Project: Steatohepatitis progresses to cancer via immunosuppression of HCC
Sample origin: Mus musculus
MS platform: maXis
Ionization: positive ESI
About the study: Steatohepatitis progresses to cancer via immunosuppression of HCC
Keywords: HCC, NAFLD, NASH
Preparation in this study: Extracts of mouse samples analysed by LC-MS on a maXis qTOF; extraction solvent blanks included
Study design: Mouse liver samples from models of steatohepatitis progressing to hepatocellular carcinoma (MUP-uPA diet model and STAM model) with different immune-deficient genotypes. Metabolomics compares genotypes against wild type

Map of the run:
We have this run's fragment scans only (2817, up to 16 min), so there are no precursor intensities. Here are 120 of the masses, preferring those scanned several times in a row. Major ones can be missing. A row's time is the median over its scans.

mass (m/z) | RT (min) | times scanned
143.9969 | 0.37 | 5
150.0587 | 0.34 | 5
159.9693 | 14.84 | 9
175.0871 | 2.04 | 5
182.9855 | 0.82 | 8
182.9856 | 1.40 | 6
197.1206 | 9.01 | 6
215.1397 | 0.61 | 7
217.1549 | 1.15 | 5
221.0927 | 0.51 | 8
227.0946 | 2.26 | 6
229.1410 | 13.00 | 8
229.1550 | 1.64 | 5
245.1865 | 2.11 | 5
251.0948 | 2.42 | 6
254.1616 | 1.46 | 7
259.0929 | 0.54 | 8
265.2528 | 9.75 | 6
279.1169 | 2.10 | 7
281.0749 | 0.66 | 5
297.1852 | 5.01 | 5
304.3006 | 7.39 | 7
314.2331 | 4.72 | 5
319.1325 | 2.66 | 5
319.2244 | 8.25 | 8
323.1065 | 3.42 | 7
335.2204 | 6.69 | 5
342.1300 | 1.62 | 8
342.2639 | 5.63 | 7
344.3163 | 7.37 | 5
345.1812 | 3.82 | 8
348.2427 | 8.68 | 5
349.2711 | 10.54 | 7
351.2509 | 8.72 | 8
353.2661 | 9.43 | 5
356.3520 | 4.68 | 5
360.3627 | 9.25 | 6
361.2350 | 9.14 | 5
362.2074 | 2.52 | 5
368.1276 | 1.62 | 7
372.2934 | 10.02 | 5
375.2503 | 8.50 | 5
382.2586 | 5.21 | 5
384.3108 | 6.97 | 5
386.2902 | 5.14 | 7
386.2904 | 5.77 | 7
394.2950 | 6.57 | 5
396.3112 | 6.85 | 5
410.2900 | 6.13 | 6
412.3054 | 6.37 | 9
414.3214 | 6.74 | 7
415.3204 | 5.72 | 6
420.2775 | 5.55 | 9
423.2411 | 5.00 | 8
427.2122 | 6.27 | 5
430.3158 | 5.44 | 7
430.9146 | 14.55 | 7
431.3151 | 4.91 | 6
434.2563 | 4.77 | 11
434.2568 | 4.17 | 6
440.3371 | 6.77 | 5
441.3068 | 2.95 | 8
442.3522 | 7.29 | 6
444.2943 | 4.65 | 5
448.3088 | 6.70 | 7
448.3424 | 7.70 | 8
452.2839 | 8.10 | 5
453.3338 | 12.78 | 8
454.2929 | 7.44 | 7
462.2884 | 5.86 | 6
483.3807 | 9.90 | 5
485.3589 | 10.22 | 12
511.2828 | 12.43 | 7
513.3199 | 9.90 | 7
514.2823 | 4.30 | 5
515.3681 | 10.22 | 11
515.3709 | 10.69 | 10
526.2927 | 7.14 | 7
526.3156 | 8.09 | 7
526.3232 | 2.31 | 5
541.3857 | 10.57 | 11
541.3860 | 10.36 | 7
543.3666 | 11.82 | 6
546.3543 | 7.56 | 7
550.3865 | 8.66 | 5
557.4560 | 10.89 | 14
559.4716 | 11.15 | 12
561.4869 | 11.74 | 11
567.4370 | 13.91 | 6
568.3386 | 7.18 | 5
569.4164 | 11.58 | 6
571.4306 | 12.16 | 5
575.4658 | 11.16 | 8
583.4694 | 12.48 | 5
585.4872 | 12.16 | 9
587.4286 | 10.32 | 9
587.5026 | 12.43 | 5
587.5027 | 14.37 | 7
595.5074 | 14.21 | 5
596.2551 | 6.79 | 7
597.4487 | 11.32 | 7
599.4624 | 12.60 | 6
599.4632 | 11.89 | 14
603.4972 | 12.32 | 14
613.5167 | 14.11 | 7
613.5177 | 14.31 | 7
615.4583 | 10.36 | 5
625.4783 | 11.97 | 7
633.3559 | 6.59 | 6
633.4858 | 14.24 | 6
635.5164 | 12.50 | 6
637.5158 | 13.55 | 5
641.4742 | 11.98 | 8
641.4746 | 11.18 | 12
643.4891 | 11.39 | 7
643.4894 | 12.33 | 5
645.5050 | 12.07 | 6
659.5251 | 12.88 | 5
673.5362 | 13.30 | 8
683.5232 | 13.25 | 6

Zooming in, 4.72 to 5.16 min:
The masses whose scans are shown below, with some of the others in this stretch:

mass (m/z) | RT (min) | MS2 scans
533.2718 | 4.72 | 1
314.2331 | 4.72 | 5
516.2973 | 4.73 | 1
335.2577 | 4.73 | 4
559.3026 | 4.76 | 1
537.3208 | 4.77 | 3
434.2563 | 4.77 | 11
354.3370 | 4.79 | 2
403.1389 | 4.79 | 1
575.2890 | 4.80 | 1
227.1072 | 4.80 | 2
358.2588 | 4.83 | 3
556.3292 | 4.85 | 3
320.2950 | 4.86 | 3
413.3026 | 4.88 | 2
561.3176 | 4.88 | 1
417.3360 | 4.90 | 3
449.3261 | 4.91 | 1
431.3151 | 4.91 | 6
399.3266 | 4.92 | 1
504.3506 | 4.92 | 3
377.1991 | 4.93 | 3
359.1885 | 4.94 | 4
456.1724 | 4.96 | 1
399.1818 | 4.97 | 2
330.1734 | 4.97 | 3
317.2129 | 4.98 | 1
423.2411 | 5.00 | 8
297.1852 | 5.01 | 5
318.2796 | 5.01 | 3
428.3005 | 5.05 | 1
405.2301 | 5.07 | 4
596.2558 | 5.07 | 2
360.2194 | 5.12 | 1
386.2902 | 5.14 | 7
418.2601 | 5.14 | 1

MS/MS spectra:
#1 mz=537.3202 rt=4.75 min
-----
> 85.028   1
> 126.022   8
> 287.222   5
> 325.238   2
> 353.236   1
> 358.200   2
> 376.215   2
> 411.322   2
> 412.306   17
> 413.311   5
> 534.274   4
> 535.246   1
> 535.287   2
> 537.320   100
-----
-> Likely formula C25H48N2O8S ([M+H]+, ion C25H49N2O8S+). Estimated probability 0.93. Likely class: Fatty Acyls.
Possible structures for C25H48N2O8S [M+H]+ (probability):
  C[N+](C)(C)CC(CC(=O)[O-])OC(=O)CCCCCCCCCCCCCCC(=O)NCCS(=O)(=O)O (in silico) 19%
  none of these 81%
Annotated peaks:
  537.320 = C25H49N2O8S+ (precursor)
  412.306 = C23H42NO5+
  411.322 = C23H43N2O4+
  376.215 = C18H34NO5S+
  358.200 = C18H30O7+•
  353.236 = C17H37O5S+
  325.238 = C19H33O4+
  287.222 = C16H31O4+
  126.022 = C2H8NO3S+
  85.028 = C4H5O2+

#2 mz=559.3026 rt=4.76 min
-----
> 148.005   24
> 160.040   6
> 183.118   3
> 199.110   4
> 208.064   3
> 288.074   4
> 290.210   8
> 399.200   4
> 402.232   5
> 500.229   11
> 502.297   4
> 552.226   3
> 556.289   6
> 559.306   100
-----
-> Appears at about the same time as scan 1, and the two masses fit one molecule, C25H48N2O8S, as [M+H]+ there and [M+Na]+ here. Without that clue: Losses from the precursor: C3H9N to 500.229.

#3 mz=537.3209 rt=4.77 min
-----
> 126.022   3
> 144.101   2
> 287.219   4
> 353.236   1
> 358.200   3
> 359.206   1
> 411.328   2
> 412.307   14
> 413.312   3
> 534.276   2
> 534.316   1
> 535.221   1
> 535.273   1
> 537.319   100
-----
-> Likely formula C25H48N2O8S ([M+H]+, ion C25H49N2O8S+). Estimated probability 0.90. Likely class: Fatty Acyls.
Possible structures for C25H48N2O8S [M+H]+ (probability):
  C[N+](C)(C)CC(CC(=O)[O-])OC(=O)CCCCCCCCCCCCCCC(=O)NCCS(=O)(=O)O (in silico) 19%
  none of these 81%
Annotated peaks:
  537.319 = C25H49N2O8S+ (precursor)
  412.307 = C23H42NO5+
  358.200 = C18H30O7+•
  353.236 = C17H37O5S+
  144.101 = C7H14NO2+
  126.022 = C2H8NO3S+

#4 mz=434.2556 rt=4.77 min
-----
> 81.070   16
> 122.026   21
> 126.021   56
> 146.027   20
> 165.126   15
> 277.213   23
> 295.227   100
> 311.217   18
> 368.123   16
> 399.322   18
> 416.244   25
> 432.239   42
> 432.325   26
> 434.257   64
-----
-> Losses from the precursor: H2O to 416.244. Fragments with one fitting formula: 81.070 C6H9+.

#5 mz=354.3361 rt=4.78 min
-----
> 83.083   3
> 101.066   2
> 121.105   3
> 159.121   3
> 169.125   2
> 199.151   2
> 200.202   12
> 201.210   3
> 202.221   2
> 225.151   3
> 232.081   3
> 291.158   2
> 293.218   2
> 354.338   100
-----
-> Ion formula probably C22H44NO2+.

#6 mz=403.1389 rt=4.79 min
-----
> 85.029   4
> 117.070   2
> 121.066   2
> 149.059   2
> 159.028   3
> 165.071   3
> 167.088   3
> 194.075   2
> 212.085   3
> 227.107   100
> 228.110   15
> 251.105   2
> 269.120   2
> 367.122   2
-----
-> Likely formula C21H22O8 ([M+H]+, ion C21H23O8+). Estimated probability 0.92.
Possible structures for C21H22O8 [M+H]+ (probability):
  COc1cc(C=Cc2ccccc2)cc(OC2OC(C(=O)O)C(O)C(O)C2O)c1 (in silico) 14%
  none of these 86%
Annotated peaks:
  227.107 = C15H15O2+
  85.029 = C4H5O2+

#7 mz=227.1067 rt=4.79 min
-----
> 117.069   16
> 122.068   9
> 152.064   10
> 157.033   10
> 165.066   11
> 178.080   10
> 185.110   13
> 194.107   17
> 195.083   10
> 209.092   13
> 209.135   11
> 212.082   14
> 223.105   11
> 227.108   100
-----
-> Ion formula probably C15H15O2+.

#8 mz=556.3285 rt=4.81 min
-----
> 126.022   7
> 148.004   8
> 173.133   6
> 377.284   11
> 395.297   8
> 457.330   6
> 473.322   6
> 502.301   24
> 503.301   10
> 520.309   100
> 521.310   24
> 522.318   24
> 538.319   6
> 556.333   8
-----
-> The ion is C29H50NO7S+. Estimated probability 0.99. Likely class: Steroids and steroid derivatives.
Annotated peaks:
  556.333 = C29H50NO7S+ (precursor)
  538.319 = C29H48NO6S+ loss of H2O
  520.309 = C29H46NO5S+ loss of 2 H2O
  502.301 = C29H44NO4S+ loss of 3 H2O
  457.330 = C29H45O4+
  377.284 = C27H37O+
  173.133 = C13H17+
  126.022 = C2H8NO3S+

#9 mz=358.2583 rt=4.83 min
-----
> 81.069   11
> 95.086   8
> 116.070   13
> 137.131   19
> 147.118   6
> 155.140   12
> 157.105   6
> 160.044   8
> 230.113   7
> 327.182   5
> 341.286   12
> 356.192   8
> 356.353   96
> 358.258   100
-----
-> Ion formula probably C19H36NO5+. The call may need more than this one scan.

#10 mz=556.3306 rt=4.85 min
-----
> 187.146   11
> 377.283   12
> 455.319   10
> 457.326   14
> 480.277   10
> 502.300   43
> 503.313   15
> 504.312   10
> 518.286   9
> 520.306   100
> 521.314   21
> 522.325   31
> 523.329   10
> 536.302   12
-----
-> The ion is C29H50NO7S+. Estimated probability 0.94.
Annotated peaks:
  520.306 = C29H46NO5S+ loss of 2 H2O
  502.300 = C29H44NO4S+ loss of 3 H2O
  480.277 = C26H42NO5S+ loss of C3H8O2
  455.319 = C26H47O4S+
  377.283 = C27H37O+

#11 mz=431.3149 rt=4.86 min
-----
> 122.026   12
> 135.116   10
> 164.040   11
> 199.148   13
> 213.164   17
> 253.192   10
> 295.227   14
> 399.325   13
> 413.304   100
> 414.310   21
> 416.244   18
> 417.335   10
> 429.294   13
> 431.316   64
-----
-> The ion is C27H43O4+. Estimated probability 0.99.
Annotated peaks:
  431.316 = C27H43O4+ (precursor)
  413.304 = C27H41O3+ loss of H2O
  295.227 = C18H31O3+
  213.164 = C16H21+
  199.148 = C15H19+
  135.116 = C10H15+

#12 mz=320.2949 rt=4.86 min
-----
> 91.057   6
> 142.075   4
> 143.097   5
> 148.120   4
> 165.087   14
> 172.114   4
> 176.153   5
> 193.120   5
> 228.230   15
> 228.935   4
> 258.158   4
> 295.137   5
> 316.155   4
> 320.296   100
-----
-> Ion formula probably C21H38NO+.

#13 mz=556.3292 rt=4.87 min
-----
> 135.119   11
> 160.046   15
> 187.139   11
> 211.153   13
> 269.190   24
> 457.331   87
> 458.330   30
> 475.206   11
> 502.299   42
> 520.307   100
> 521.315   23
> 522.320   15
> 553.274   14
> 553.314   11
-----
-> Ion formula probably C29H50NO7S+. Estimated probability 0.54.
Annotated peaks:
  521.315 = C29H47NO5S+•
  520.307 = C29H46NO5S+ loss of 2 H2O
  502.299 = C29H44NO4S+ loss of 3 H2O
  458.330 = C25H48NO4S+ loss of C4H2O3
  457.331 = C29H45O4+
  269.190 = C19H25O+

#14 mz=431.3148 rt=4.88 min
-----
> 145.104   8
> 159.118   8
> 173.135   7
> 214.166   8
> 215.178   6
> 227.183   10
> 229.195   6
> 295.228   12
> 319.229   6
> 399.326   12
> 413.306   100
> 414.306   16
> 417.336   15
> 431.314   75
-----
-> The ion is C27H43O4+. Estimated probability 0.99.
Annotated peaks:
  431.314 = C27H43O4+ (precursor)
  413.306 = C27H41O3+ loss of H2O
  319.229 = C20H31O3+
  295.228 = C18H31O3+
  229.195 = C17H25+
  215.178 = C16H23+

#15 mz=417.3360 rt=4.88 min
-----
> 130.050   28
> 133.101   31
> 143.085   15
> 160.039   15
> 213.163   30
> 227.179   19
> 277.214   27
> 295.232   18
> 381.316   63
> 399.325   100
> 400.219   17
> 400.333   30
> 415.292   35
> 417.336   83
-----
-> The ion is C27H45O3+.

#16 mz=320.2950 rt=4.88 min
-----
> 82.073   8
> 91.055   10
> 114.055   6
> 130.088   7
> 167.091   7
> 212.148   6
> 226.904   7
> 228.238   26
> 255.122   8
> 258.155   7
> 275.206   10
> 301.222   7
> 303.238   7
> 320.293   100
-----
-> Ion formula probably C21H38NO+.

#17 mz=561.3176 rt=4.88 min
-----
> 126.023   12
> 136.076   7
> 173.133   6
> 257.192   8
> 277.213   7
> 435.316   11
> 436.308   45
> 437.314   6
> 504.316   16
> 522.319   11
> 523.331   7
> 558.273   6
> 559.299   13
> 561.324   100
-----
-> Fragments with one fitting formula: 173.133 C13H17+, 136.076 C8H10NO+. Often a marker: 136.076 (tyrosine immonium); isomers are possible.

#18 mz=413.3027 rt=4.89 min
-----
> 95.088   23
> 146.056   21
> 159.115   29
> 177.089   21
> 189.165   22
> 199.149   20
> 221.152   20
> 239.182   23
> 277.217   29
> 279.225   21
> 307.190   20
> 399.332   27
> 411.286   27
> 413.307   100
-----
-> Ion formula probably C27H41O3+. Another ion of the same compound would help confirm this. Much of the strong signal is not assigned to this ion.

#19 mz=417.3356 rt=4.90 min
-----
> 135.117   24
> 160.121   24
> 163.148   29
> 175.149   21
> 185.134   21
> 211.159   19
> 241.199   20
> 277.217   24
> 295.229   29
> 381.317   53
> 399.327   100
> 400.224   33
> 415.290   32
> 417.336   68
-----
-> Likely formula C27H44O3 ([M+H]+, ion C27H45O3+). Much of the strong signal is not assigned to this ion.

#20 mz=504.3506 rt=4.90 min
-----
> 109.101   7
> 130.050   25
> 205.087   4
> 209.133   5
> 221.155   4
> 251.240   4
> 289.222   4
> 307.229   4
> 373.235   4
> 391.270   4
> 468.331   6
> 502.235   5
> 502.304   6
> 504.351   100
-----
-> Losses from the precursor: 2 H2O to 468.331. Fragments with one fitting formula: 130.050 C5H8NO3+, 109.101 C8H13+.

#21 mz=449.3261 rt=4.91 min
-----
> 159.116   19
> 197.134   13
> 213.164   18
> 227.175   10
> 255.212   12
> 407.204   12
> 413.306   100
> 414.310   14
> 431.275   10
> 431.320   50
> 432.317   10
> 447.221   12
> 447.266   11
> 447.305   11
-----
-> The ion is C27H45O5+.

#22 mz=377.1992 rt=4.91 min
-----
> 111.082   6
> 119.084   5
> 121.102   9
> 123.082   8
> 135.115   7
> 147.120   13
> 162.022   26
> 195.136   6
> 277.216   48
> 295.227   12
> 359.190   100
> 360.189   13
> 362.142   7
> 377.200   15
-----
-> Tentatively CNCC(O)c1ccc(Cl)c(C(=O)NCC23CC4CC(CC(C4)C2)C3)c1 (C21H29ClN2O2, [M+H]+). This scan alone may not settle the call. Estimated probability 0.60.
Possible structures for C21H29ClN2O2 [M+H]+ (probability):
  CNCC(O)c1ccc(Cl)c(C(=O)NCC23CC4CC(CC(C4)C2)C3)c1 60%
  none of these 40%
Annotated peaks:
  377.200 = C21H30ClN2O2+ (precursor)
  359.190 = C21H28ClN2O+ loss of H2O
  277.216 = C18H29O2+ loss of C3HClN2

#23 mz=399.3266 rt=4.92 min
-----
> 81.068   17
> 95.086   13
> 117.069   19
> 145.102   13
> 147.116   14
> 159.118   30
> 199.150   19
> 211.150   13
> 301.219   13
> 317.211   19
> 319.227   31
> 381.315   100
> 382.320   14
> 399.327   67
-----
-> The ion is C27H43O2+.

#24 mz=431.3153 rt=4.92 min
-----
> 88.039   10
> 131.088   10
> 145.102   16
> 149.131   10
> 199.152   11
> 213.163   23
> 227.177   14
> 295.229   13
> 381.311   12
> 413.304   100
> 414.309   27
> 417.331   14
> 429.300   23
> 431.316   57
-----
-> The ion is C27H43O4+.

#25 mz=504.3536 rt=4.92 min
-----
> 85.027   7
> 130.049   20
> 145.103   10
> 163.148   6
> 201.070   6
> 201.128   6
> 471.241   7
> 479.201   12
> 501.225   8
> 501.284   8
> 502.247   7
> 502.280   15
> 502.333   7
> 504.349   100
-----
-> Fragments with one fitting formula: 163.148 C12H19+, 130.049 C5H8NO3+, 85.027 C4H5O2+.

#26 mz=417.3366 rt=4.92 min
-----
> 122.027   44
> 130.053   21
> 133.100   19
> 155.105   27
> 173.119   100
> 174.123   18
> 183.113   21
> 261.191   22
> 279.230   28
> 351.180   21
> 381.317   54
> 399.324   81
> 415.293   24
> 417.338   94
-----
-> The ion is C27H45O3+.

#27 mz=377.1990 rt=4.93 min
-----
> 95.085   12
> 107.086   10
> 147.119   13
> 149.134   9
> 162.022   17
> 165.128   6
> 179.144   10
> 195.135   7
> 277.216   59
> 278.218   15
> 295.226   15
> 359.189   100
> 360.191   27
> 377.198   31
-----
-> Tentatively CNCC(O)c1ccc(Cl)c(C(=O)NCC23CC4CC(CC(C4)C2)C3)c1 (C21H29ClN2O2, [M+H]+). This scan alone may not settle the call. Estimated probability 0.63.
Possible structures for C21H29ClN2O2 [M+H]+ (probability):
  CNCC(O)c1ccc(Cl)c(C(=O)NCC23CC4CC(CC(C4)C2)C3)c1 63%
  none of these 37%
Annotated peaks:
  377.198 = C21H30ClN2O2+ (precursor)
  359.189 = C21H28ClN2O+ loss of H2O
  277.216 = C18H29O2+ loss of C3HClN2
  165.128 = C11H17O+
  107.086 = C8H11+
  95.085 = C7H11+

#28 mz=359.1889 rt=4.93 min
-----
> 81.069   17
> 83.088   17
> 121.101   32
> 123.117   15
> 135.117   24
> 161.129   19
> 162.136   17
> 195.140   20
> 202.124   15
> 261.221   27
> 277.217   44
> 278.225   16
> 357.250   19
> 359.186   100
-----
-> Elutes with scan 22, and together they fit one molecule, C21H29ClN2O2, as [M+H]+ there and [M+H-H2O]+ here. Going by this scan only: Fragments with one fitting formula: 135.117 C10H15+, 123.117 C9H15+, 121.101 C9H13+, 81.069 C6H9+.

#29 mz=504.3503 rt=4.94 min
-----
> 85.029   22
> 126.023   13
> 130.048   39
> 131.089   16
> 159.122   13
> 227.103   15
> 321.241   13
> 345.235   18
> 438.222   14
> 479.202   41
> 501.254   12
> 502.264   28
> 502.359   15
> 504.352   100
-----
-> No annotation.

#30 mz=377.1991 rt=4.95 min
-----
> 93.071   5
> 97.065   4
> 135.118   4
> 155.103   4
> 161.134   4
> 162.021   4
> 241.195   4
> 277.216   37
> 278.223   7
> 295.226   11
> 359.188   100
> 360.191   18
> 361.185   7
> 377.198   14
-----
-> Tentatively CNCC(O)c1ccc(Cl)c(C(=O)NCC23CC4CC(CC(C4)C2)C3)c1 (C21H29ClN2O2, [M+H]+). This scan alone may not settle the call. Estimated probability 0.60.
Possible structures for C21H29ClN2O2 [M+H]+ (probability):
  CNCC(O)c1ccc(Cl)c(C(=O)NCC23CC4CC(CC(C4)C2)C3)c1 60%
  none of these 40%
Annotated peaks:
  377.198 = C21H30ClN2O2+ (precursor)
  359.188 = C21H28ClN2O+ loss of H2O
  277.216 = C18H29O2+ loss of C3HClN2
  97.065 = C6H9O+
  93.071 = C7H9+

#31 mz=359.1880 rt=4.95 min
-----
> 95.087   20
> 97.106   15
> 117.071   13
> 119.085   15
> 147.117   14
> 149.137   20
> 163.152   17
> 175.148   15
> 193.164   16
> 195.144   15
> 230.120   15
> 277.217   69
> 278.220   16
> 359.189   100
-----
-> Elutes with scan 22, and the two masses fit one molecule, C21H29ClN2O2, as [M+H]+ there and [M+H-H2O]+ here. From this scan alone: Fragments with one fitting formula: 147.117 C11H15+, 119.085 C9H11+, 117.071 C9H9+.

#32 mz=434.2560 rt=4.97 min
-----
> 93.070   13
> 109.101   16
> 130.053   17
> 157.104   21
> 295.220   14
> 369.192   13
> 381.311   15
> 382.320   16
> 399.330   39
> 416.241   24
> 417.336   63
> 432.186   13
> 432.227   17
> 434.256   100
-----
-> Fragments with one fitting formula: 109.101 C8H13+, 93.070 C7H9+.

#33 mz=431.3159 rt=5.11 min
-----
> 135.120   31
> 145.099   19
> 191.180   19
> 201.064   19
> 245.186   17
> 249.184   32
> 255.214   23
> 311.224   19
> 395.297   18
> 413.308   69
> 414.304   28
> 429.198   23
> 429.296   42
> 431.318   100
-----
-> Ion formula probably C27H43O4+.

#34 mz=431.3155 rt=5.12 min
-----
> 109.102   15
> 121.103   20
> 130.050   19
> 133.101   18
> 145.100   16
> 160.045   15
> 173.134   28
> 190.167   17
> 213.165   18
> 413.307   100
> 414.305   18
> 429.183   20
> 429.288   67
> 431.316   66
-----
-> Ion formula probably C27H43O4+.

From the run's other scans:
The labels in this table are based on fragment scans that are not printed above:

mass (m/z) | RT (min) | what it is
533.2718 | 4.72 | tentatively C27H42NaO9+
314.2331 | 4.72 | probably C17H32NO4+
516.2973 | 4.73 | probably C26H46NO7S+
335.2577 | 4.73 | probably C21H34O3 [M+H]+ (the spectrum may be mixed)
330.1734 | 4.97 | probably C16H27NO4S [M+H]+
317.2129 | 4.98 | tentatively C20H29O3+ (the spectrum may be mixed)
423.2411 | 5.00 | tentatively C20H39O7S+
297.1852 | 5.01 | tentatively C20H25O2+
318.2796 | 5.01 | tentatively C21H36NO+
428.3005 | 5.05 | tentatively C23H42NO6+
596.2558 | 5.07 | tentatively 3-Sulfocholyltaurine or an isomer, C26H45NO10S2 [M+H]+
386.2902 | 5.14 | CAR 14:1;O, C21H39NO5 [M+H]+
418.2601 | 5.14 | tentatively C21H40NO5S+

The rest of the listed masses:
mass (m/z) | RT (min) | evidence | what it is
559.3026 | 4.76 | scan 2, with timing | probably [M+Na]+ of the molecule that gives 537.3208 (C25H48N2O8S)
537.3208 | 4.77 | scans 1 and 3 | probably C25H48N2O8S [M+H]+
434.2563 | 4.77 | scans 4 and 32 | not assigned
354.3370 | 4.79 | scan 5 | tentatively C22H44NO2+
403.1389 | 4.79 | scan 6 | probably C21H22O8 [M+H]+
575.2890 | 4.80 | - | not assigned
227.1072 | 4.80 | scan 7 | tentatively C15H15O2+
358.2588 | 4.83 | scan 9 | tentatively C19H36NO5+
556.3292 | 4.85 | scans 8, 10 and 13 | C29H50NO7S+
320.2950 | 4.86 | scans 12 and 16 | tentatively C21H38NO+
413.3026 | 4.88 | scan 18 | tentatively C27H41O3+ (the spectrum may be mixed)
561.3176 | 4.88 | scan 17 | not assigned
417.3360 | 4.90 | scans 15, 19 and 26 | probably C27H44O3 [M+H]+ (the spectrum may be mixed)
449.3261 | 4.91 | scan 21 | probably C27H45O5+
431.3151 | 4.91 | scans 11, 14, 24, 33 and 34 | C27H43O4+
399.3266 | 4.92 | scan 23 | probably C27H43O2+
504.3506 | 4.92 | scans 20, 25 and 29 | not assigned
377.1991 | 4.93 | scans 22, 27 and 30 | tentatively CNCC(O)c1ccc(Cl)c(C(=O)NCC23CC4CC(CC(C4)C2)C3)c1, C21H29ClN2O2 [M+H]+
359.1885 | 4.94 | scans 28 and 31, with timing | probably [M+H-H2O]+ of the molecule that gives 377.1991 (C21H29ClN2O2)
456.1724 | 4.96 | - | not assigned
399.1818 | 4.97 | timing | probably [M+Na]+ of the molecule that gives 377.1991 (C21H29ClN2O2)
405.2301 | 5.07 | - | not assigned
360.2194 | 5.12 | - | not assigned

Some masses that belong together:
- At 4.77 min, 2 masses probably come from one molecule, C25H48N2O8S: 537.3208 [M+H]+ and 559.3026 [M+Na]+.
- At 4.93 min, 3 masses probably come from one molecule, tentatively CNCC(O)c1ccc(Cl)c(C(=O)NCC23CC4CC(CC(C4)C2)C3)c1 (C21H29ClN2O2): 377.1991 [M+H]+, 399.1818 [M+Na]+ and 359.1885 [M+H-H2O]+.